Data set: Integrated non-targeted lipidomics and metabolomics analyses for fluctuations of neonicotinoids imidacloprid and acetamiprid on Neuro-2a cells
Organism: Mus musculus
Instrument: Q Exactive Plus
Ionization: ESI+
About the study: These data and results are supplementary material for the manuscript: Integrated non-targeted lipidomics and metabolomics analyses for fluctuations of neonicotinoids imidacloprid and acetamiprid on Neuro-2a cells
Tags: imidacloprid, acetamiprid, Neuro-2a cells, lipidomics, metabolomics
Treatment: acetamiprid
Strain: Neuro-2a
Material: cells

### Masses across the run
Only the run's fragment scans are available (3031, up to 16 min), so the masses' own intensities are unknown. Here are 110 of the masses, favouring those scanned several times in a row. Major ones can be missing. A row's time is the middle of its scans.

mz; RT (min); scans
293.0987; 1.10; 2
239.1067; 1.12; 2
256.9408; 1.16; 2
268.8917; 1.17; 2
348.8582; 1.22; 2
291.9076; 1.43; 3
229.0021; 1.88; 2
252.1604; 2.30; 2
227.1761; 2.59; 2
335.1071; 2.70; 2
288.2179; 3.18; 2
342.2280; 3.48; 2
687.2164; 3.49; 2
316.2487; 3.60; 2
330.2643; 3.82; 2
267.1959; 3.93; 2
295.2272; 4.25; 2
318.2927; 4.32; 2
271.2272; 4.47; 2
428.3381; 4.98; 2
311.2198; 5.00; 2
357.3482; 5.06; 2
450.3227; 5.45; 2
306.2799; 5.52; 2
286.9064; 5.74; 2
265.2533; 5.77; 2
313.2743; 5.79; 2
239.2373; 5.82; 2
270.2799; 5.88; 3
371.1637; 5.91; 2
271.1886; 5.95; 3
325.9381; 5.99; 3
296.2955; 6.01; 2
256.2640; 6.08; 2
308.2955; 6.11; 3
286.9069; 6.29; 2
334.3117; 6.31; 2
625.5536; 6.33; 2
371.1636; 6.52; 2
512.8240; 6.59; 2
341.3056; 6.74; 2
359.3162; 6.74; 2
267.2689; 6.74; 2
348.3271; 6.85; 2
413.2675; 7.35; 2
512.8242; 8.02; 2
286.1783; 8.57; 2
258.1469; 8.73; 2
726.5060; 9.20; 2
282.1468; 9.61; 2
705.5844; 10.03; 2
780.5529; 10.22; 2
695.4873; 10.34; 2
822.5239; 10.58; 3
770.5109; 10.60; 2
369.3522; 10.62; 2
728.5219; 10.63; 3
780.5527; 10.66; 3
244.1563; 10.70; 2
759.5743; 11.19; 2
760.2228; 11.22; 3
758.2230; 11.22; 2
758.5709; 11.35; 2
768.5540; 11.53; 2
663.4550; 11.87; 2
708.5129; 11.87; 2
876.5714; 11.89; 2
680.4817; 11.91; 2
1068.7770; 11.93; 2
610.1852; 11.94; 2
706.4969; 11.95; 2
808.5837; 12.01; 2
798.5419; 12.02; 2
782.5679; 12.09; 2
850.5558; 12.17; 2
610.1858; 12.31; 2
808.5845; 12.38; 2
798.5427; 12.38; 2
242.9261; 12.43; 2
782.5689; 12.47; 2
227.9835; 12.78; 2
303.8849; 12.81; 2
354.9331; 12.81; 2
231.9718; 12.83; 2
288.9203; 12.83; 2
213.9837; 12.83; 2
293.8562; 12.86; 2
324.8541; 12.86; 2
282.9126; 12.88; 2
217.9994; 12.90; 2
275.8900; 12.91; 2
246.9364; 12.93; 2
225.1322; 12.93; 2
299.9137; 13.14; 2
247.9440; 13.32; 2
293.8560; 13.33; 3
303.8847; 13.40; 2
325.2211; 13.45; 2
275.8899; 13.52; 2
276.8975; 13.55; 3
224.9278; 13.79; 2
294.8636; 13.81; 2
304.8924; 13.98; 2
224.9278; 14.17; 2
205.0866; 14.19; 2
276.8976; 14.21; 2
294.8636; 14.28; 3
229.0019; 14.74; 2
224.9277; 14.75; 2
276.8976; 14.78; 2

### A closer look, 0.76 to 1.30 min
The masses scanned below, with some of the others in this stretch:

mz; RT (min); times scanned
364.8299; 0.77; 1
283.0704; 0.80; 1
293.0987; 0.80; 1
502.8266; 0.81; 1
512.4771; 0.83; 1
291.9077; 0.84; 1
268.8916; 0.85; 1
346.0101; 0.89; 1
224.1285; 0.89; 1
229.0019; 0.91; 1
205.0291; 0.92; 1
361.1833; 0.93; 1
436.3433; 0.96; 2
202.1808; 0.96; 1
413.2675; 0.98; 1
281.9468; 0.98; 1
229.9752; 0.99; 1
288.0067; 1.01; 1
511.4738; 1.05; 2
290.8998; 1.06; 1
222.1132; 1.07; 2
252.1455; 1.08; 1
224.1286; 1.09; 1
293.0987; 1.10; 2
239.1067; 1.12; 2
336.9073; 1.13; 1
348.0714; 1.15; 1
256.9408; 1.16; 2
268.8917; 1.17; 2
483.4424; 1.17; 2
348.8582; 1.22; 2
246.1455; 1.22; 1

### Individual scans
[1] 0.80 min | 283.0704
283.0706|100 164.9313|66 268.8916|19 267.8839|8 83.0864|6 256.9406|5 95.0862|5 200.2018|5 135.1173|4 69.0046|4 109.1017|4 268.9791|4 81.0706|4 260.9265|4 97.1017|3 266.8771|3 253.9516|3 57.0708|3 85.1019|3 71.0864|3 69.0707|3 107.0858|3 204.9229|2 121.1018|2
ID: Likely inorganic or metal-containing ion. A better scan would help confirm this. (p = 0.78)

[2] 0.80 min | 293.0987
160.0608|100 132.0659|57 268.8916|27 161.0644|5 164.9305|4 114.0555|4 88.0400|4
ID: [M+H]+, C10H16N2O8, O=C(O)CN(CCN(CC(=O)O)CC(=O)O)CC(=O)O, EDTA [level 2].
Fragment ions: m/z 160.0608 C6H10NO4+ from *CCN(CC(=O)O)CC(=O)O; m/z 132.0659 C5H10NO3+ (loss of C5H7NO5); m/z 114.0555 C5H8NO2+ (loss of C5H9NO6); m/z 88.0400 C3H6NO2+

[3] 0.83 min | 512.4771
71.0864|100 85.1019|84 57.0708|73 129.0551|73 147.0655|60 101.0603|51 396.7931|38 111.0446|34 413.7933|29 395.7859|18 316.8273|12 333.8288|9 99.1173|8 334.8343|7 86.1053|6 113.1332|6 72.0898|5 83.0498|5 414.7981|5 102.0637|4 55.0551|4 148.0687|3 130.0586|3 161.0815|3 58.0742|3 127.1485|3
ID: The ion is C32H63O4+. What was isolated is the M+1 isotope of that ion. (p = 0.94)

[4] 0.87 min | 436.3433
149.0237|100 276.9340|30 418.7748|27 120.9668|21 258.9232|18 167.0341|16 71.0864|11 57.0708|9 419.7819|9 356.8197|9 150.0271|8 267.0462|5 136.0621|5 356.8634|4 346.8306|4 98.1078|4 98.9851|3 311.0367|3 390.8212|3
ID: Ion C26H46NO4+, likely [M+NH4]+ of C26H42O4; structure open. (p = 0.92).
Fragment ions: m/z 167.0341 C8H7O4+; m/z 149.0237 C8H5O3+; m/z 71.0864 C5H11+; m/z 57.0708 C4H9+

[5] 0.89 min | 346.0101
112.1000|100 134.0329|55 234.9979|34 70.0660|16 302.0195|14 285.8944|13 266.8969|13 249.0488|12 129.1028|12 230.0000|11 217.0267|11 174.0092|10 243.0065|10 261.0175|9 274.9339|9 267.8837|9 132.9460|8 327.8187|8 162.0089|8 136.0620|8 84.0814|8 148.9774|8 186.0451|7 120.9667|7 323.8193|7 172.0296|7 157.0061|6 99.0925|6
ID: By mass alone: 129.1028 C6H13N2O+, 99.0925 C5H11N2+, 84.0814 C5H10N+, 70.0660 C4H8N+. Commonly read as 70.0660 (proline immonium), though other structures fit. No formula scored well. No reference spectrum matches.

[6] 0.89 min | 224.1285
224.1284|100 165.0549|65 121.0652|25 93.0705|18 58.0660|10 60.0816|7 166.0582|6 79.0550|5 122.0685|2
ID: The ion is C12H18NO3+. (p = 1.00).
Fragment ions: m/z 224.1284 C12H18NO3+ (precursor); m/z 165.0549 C9H9O3+ (loss of C3H9N); m/z 121.0652 C8H9O+ (loss of C4H9NO2); m/z 93.0705 C7H9+ (loss of C5H9NO3); m/z 79.0550 C6H7+ (loss of C6H11NO3); m/z 60.0816 C3H10N+ (loss of C9H8O3); m/z 58.0660 C3H8N+ (loss of C9H10O3)
Ranked candidates for C12H18NO3 [M]+: tyrosine betaine, C[N+](C)(C)C(Cc1ccc(O)cc1)C(=O)O, p=0.10; C[N+](C)(C)CC(OC(=O)O)c1ccccc1 (in silico), p=0.05; something else, p=0.85

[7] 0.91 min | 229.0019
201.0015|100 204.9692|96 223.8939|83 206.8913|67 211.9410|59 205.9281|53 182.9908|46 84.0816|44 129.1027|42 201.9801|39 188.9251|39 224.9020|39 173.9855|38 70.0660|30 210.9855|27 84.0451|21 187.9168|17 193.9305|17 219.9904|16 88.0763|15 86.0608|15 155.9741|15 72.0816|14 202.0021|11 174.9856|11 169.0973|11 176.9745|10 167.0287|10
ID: No formula scored well. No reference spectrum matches.

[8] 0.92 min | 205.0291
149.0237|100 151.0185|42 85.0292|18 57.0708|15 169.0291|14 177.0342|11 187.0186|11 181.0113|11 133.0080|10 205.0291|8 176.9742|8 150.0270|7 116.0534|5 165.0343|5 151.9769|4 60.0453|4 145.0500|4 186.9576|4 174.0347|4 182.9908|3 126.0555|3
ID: Probably not a sample metabolite as such: calcium adduct ion, CaC8H9N2O2+. (p = 0.50)

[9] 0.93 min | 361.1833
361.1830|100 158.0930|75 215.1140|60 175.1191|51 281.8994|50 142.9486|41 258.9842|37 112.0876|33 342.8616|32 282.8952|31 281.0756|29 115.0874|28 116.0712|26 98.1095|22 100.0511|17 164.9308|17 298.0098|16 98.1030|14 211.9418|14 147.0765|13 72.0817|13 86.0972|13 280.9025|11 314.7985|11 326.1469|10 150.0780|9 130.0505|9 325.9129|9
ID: Neutral losses: H2O + NH3 to 326.1469. By mass alone: 158.0930 C6H12N3O2+, 150.0780 C6H8N5+, 130.0505 C5H8NO3+, 116.0712 C5H10NO2+, 115.0874 C5H11N2O+, 112.0876 C5H10N3+, 100.0511 C3H6N3O+, 86.0972 C5H12N+, 72.0817 C4H10N+. Commonly read as 86.0972 (leucine or isoleucine immonium), though other structures fit. No formula scored well. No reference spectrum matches.

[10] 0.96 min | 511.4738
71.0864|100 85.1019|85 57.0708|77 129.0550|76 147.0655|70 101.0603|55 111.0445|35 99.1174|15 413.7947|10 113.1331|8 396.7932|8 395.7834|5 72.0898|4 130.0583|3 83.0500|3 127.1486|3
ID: The ion is C32H63O4+. (p = 0.98). Likely class: Fatty Acyls.
Fragment ions: m/z 147.0655 C6H11O4+; m/z 129.0550 C6H9O3+; m/z 113.1331 C8H17+; m/z 111.0445 C6H7O2+; m/z 101.0603 C5H9O2+; m/z 99.1174 C7H15+; m/z 85.1019 C6H13+; m/z 71.0864 C5H11+; m/z 57.0708 C4H9+

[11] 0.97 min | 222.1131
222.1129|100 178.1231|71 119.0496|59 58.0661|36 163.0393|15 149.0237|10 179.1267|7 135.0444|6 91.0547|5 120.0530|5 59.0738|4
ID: The ion is C12H16NO3+. (p = 1.00).
Fragment ions: m/z 222.1129 C12H16NO3+ (precursor); m/z 178.1231 C11H16NO+ (loss of CO2); m/z 163.0393 C9H7O3+ (loss of C3H9N); m/z 149.0237 C8H5O3+ (loss of C4H11N); m/z 135.0444 C8H7O2+ (loss of C4H9NO); m/z 119.0496 C8H7O+ (loss of C4H9NO2); m/z 91.0547 C7H7+ (loss of C5H9NO3); m/z 58.0661 C3H8N+ (loss of C9H8O3)
Ranked candidates for C12H16NO3 [M]+: C[N+](C)(C)CC(=O)c1ccc(C(=O)O)cc1 (in silico), p=0.09; C[N+](C)(C)C(C(=O)O)C(=O)c1ccccc1 (in silico), p=0.07; something else, p=0.84

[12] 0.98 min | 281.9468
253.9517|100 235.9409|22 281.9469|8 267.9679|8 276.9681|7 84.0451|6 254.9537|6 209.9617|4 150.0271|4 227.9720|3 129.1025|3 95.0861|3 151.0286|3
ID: Neutral losses: CO to 253.9517, CH2O2 to 235.9409. No formula scored well. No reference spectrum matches.

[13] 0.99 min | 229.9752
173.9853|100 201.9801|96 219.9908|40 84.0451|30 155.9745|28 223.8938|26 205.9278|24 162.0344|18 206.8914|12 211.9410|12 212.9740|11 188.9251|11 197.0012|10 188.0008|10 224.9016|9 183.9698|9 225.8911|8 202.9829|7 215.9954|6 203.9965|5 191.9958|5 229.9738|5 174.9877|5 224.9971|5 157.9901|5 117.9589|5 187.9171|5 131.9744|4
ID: Likely inorganic or metal-containing ion. (p = 0.80)

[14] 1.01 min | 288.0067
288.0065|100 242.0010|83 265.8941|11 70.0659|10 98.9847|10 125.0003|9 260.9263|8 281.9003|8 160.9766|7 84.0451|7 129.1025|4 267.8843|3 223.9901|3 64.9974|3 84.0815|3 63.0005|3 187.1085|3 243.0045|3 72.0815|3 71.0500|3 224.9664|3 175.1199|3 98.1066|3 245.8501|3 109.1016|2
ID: Neutral losses: CH2O2 to 242.0010. By mass alone: 84.0451 C4H6NO+, 70.0659 C4H8N+. No formula scored well. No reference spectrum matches.

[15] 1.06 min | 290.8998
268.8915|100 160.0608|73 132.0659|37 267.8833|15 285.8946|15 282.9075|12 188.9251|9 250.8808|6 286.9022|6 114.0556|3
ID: Likely inorganic or metal-containing ion. (p = 0.80)

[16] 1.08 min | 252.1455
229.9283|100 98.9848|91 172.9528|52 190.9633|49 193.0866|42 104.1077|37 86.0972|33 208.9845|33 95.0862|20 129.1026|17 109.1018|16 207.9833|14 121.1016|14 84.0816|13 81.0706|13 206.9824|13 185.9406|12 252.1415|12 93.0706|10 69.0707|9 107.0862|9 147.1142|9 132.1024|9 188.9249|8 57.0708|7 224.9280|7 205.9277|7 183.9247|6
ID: By mass alone: 132.1024 C6H14NO2+, 129.1026 C6H13N2O+, 104.1077 C5H14NO+, 86.0972 C5H12N+, 84.0816 C5H10N+, 69.0707 C5H9+, 57.0708 C4H9+. Commonly read as 104.1077 (choline), 86.0972 (leucine or isoleucine immonium), though other structures fit. No formula scored well. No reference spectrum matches.

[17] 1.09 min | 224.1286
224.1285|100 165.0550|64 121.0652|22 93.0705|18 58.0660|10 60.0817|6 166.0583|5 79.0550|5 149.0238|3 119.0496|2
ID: The ion is C12H18NO3+. (p = 1.00).
Fragment ions: m/z 224.1285 C12H18NO3+ (precursor); m/z 165.0550 C9H9O3+ (loss of C3H9N); m/z 121.0652 C8H9O+ (loss of C4H9NO2); m/z 93.0705 C7H9+ (loss of C5H9NO3); m/z 79.0550 C6H7+ (loss of C6H11NO3); m/z 60.0817 C3H10N+ (loss of C9H8O3); m/z 58.0660 C3H8N+ (loss of C9H10O3)
Ranked candidates for C12H18NO3 [M]+: tyrosine betaine, C[N+](C)(C)C(Cc1ccc(O)cc1)C(=O)O, p=0.10; C[N+](C)(C)CC(OC(=O)O)c1ccccc1 (in silico), p=0.05; something else, p=0.85

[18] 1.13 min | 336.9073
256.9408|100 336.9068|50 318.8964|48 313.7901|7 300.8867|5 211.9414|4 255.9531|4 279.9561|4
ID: Likely inorganic or metal-containing ion. (p = 0.80)

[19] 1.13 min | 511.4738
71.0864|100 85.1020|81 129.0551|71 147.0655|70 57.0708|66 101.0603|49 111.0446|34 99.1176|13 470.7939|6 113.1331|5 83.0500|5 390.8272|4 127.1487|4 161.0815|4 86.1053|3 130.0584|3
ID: The ion is C32H63O4+. (p = 0.98). Likely class: Fatty Acyls.
Fragment ions: m/z 147.0655 C6H11O4+; m/z 129.0551 C6H9O3+; m/z 127.1487 C9H19+; m/z 113.1331 C8H17+; m/z 111.0446 C6H7O2+; m/z 101.0603 C5H9O2+; m/z 99.1176 C7H15+; m/z 85.1020 C6H13+; m/z 83.0500 C5H7O+; m/z 71.0864 C5H11+; m/z 57.0708 C4H9+

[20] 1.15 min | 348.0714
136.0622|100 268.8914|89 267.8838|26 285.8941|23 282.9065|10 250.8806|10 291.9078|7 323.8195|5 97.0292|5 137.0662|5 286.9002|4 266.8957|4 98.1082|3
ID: By mass alone: 136.0622 C5H6N5+, 97.0292 C5H5O2+. Commonly read as 136.0622 (protonated adenine), though other structures fit. No formula scored well. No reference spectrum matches.

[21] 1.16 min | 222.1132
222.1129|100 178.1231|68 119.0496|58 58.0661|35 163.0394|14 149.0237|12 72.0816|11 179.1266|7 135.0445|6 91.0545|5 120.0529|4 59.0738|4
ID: The ion is C12H16NO3+. (p = 1.00).
Fragment ions: m/z 222.1129 C12H16NO3+ (precursor); m/z 178.1231 C11H16NO+ (loss of CO2); m/z 163.0394 C9H7O3+ (loss of C3H9N); m/z 149.0237 C8H5O3+ (loss of C4H11N); m/z 135.0445 C8H7O2+ (loss of C4H9NO); m/z 119.0496 C8H7O+ (loss of C4H9NO2); m/z 91.0545 C7H7+ (loss of C5H9NO3); m/z 72.0816 C4H10N+ (loss of C8H6O3); m/z 58.0661 C3H8N+ (loss of C9H8O3)
Ranked candidates for C12H16NO3 [M]+: C[N+](C)(C)CC(=O)c1ccc(C(=O)O)cc1 (in silico), p=0.09; C[N+](C)(C)C(C(=O)O)C(=O)c1ccccc1 (in silico), p=0.07; something else, p=0.84

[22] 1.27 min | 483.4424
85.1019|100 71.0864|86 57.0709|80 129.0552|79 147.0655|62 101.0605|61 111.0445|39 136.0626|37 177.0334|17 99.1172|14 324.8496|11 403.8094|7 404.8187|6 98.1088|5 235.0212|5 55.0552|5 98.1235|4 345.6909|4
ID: Ion C30H59O4+, likely [M+H]+ of C30H58O4; structure open. (p = 0.96). Likely class: Fatty Acyls.
Fragment ions: m/z 147.0655 C6H11O4+; m/z 129.0552 C6H9O3+; m/z 111.0445 C6H7O2+; m/z 101.0605 C5H9O2+; m/z 99.1172 C7H15+; m/z 85.1019 C6H13+; m/z 71.0864 C5H11+; m/z 57.0709 C4H9+; m/z 55.0552 C4H7+
Ranked candidates for C30H58O4 [M+H]+: bis(10-methylundecyl) hexanedioate, CC(C)CCCCCCCCCOC(=O)CCCCC(=O)OCCCCCCCCCC(C)C, p=0.24; didodecyl hexanedioate, CCCCCCCCCCCCOC(=O)CCCCC(=O)OCCCCCCCCCCCC, p=0.09; bis(2-ethyldecyl) hexanedioate, CCCCCCCCC(CC)COC(=O)CCCCC(=O)OCC(CC)CCCCCCCC, p=0.05; bis(2-butyloctyl) hexanedioate, CCCCCCC(CCCC)COC(=O)CCCCC(=O)OCC(CCCC)CCCCCC, p=0.04; something else, p=0.58

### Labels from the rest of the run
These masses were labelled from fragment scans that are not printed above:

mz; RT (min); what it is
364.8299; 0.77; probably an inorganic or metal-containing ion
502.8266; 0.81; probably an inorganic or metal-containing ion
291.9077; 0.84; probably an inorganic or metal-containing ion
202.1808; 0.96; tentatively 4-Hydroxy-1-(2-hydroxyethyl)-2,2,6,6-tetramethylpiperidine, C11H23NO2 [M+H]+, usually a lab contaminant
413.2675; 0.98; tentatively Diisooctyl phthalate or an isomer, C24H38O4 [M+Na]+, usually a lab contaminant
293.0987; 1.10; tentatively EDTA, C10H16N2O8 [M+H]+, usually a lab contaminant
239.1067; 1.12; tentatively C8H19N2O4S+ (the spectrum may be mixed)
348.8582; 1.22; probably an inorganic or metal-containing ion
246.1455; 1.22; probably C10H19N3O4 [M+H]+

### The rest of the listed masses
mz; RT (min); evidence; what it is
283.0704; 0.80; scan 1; probably an inorganic or metal-containing ion
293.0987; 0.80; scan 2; putatively EDTA, C10H16N2O8 [M+H]+, usually a lab contaminant
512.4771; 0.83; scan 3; perhaps an isotope peak of C32H63O4+
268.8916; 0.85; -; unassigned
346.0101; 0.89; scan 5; unassigned
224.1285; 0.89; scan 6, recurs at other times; C12H18NO3+ (perhaps background, or a peak's tail)
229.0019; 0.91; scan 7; unassigned
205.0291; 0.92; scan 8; probably a calcium adduct ion
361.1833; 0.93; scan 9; unassigned
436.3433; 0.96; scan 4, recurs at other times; probably C26H42O4 [M+NH4]+ (perhaps background, or a peak's tail)
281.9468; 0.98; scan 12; unassigned
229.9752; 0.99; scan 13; probably an inorganic or metal-containing ion
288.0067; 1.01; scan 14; unassigned
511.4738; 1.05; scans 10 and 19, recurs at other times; C32H63O4+ (perhaps background, or a peak's tail)
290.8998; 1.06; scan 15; probably an inorganic or metal-containing ion
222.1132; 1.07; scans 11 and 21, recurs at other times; C12H16NO3+ (perhaps background, or a peak's tail)
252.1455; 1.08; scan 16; unassigned
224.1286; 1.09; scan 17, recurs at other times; C12H18NO3+ (perhaps background, or a peak's tail)
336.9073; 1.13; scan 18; probably an inorganic or metal-containing ion
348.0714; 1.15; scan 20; unassigned
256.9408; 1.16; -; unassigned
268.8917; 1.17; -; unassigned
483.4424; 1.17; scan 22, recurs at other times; probably C30H58O4 [M+H]+ (perhaps background, or a peak's tail)